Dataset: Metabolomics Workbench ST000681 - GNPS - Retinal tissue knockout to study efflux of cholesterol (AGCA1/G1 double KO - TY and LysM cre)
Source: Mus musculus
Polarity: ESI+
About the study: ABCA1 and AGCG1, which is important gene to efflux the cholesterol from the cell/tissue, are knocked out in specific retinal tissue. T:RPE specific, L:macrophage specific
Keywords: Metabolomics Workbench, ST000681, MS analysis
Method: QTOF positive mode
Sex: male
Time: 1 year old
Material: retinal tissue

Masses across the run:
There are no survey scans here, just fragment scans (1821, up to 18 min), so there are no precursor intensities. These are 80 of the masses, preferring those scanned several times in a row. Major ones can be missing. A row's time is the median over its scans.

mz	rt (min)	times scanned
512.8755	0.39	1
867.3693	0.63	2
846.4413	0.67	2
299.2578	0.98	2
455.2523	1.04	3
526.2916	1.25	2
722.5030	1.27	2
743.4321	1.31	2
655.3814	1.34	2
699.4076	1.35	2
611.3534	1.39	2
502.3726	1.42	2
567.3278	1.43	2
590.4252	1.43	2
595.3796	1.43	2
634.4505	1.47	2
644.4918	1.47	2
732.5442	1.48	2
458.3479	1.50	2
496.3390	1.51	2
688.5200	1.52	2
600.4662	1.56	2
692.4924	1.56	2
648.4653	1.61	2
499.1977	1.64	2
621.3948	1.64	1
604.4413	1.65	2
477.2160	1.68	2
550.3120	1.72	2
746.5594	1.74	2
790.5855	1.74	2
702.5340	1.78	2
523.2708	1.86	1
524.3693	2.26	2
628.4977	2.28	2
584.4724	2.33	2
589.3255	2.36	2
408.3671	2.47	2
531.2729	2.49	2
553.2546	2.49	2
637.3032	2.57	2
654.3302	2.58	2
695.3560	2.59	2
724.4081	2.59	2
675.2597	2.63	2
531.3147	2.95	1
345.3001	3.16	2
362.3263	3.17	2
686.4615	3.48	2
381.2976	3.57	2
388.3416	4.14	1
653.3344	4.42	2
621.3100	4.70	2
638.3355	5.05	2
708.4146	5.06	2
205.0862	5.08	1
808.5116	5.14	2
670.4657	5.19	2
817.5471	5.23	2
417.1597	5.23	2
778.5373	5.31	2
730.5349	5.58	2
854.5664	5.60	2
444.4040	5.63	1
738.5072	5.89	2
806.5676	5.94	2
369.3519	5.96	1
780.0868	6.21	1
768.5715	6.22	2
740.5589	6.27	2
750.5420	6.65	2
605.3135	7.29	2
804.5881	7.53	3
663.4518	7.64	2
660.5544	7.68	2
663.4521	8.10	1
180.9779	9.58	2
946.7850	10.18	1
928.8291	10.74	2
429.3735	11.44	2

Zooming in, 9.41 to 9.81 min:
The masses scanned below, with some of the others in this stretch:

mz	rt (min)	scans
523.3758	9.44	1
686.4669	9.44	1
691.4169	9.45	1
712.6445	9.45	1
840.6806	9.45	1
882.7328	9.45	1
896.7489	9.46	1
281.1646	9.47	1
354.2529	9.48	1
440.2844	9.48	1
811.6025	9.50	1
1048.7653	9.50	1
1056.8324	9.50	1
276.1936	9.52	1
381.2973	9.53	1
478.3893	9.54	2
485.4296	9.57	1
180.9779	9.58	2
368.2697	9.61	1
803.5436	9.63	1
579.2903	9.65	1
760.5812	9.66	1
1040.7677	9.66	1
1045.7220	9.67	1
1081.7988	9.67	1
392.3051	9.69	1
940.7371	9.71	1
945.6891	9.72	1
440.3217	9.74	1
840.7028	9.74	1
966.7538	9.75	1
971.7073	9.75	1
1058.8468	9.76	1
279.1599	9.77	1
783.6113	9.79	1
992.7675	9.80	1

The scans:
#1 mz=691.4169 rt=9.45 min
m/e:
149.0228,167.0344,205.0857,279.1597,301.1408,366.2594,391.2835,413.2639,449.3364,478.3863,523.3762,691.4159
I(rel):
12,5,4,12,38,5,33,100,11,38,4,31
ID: Ion C40H60NaO8+, likely [M+Na]+ of C40H60O8; structure open. Likely class: Benzene and substituted derivatives.
Peak assignments: 691.4159: C40H60NaO8+ (precursor); 523.3762: C32H52NaO4+; 301.1408: C16H22NaO4+; 279.1597: C16H23O4+; 205.0857: C12H13O3+; 167.0344: C8H7O4+; 149.0228: C8H5O3+

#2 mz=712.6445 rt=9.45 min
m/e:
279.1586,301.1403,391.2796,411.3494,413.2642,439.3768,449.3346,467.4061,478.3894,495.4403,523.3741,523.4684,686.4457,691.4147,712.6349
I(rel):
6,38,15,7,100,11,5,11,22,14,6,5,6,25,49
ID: The ion is C43H86NO6+. A better scan would help confirm this. Much of the strong signal is not assigned to this ion.

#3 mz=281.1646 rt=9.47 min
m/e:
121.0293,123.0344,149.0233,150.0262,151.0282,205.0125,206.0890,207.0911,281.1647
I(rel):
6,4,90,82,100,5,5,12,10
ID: Ion formula probably C16H23O4+. What was isolated is the M+2 isotope of that ion.

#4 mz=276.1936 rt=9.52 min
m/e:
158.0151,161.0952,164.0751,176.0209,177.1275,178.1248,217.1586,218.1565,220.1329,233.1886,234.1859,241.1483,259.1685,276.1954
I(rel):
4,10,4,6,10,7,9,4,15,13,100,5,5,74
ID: Neutral losses: HNCO to 233.1886, C4H8 to 220.1329. Formula candidates: C17H26NO2+, score 0.41.

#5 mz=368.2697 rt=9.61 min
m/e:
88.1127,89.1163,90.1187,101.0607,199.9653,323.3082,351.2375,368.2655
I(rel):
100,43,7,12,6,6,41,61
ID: Small ions: 101.0607 C5H9O2+, 88.1127 C5H14N+.

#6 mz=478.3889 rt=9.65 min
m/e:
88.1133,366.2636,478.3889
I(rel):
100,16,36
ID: Ion formula probably C29H52NO4+. Likely class: Steroids and steroid derivatives.
Peak assignments: 478.3889: C29H52NO4+ (precursor); 366.2636: C21H36NO4+; 88.1133: C5H14N+

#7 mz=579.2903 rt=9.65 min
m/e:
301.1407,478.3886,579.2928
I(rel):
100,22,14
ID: The ion is C32H44NaO8+. A better scan would help confirm this.
Peak assignments: 579.2928: C32H44NaO8+ (precursor); 301.1407: C16H22NaO4+

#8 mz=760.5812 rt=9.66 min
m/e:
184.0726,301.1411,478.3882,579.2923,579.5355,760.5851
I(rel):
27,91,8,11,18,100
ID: Ion formula probably C42H83NO8P+. Likely class: Glycerophospholipids.
Peak assignments: 760.5851: C42H83NO8P+ (precursor); 579.5355: C37H71O4+; 301.1411: C11H26O7P+

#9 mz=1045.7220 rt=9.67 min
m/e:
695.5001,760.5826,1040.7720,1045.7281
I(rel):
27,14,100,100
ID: Ion formula probably C69H98NaO6+.

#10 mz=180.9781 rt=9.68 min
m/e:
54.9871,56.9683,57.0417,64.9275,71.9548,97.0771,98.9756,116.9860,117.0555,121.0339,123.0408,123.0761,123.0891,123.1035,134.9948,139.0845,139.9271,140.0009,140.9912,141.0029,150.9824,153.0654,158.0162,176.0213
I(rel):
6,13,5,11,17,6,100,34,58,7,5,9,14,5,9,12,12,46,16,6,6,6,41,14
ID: Probably not a sample metabolite as such: iron adduct ion, FeC7H9S+. A better scan would help confirm this.

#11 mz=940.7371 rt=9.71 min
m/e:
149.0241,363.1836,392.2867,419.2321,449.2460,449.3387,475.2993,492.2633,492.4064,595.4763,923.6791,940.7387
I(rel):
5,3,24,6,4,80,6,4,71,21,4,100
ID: Ion formula probably C61H98NO6+.

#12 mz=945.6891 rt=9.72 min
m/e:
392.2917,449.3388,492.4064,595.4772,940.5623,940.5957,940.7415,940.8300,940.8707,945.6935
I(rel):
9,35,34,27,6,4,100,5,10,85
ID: Ion formula probably C61H94NaO6+. Another ion of the same compound would help confirm this.

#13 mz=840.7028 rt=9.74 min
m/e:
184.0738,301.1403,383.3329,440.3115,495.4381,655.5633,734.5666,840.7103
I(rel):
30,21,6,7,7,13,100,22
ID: Ion formula probably C53H94NO6+. A better scan would help confirm this. Much of the strong signal is not assigned to this ion.

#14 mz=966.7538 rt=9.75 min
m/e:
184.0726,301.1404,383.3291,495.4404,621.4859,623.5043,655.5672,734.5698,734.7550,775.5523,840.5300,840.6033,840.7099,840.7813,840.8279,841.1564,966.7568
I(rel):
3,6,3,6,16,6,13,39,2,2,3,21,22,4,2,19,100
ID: Ion formula probably C63H100NO6+.
Peak assignments: 966.7568: C63H100NO6+ (precursor); 840.7099: C53H94NO6+; 734.5698: C47H76NO5+; 655.5672: C43H75O4+; 623.5043: C41H67O4+; 621.4859: C41H65O4+; 495.4404: C31H59O4+

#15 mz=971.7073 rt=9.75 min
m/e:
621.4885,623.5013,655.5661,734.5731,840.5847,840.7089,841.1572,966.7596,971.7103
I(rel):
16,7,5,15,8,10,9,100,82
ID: Ion formula probably C63H96NaO6+. Another ion of the same compound would help confirm this.

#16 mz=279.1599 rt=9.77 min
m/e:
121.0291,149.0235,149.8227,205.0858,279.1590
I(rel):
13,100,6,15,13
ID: [M+H]+ of C16H22O4; probably Dibutyl phthalate, CCCCOC(=O)c1ccccc1C(=O)OCCCC or a near isomer. Likely class: Benzene and substituted derivatives.
Peak assignments: 279.1590: C16H23O4+ (precursor); 205.0858: C12H13O3+; 149.0235: C8H5O3+; 121.0291: C7H5O2+

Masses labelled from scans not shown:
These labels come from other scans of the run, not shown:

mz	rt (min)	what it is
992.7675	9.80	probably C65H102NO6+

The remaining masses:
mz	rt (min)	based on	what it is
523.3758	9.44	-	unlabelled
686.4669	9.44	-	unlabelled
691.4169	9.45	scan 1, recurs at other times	probably C40H60O8 [M+Na]+ (perhaps background, or a peak's tail)
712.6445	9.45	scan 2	probably C43H86NO6+ (the spectrum may be mixed)
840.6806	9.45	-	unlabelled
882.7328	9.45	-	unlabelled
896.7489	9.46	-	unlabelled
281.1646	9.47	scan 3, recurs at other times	perhaps an isotope peak of C16H23O4+ (perhaps background, or a peak's tail)
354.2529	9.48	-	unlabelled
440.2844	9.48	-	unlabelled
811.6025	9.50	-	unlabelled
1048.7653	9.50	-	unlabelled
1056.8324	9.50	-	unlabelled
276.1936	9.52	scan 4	unlabelled
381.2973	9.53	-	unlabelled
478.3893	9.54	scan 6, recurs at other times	tentatively C29H52NO4+ (perhaps background, or a peak's tail)
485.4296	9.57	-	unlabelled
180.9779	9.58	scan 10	probably an iron adduct ion
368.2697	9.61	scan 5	unlabelled
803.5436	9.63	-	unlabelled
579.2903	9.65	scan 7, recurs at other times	probably C32H44NaO8+ (perhaps background, or a peak's tail)
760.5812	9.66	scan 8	tentatively C42H83NO8P+
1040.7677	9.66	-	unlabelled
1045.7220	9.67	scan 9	tentatively C69H98NaO6+
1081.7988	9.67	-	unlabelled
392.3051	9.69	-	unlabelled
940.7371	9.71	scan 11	tentatively C61H98NO6+
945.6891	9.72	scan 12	tentatively C61H94NaO6+
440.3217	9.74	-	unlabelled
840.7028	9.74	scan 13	tentatively C53H94NO6+ (the spectrum may be mixed)
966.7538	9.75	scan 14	tentatively C63H100NO6+
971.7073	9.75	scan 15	tentatively C63H96NaO6+
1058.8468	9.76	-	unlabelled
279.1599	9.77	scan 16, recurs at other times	likely Dibutyl phthalate or an isomer, C16H22O4 [M+H]+, usually a lab contaminant (perhaps background, or a peak's tail)
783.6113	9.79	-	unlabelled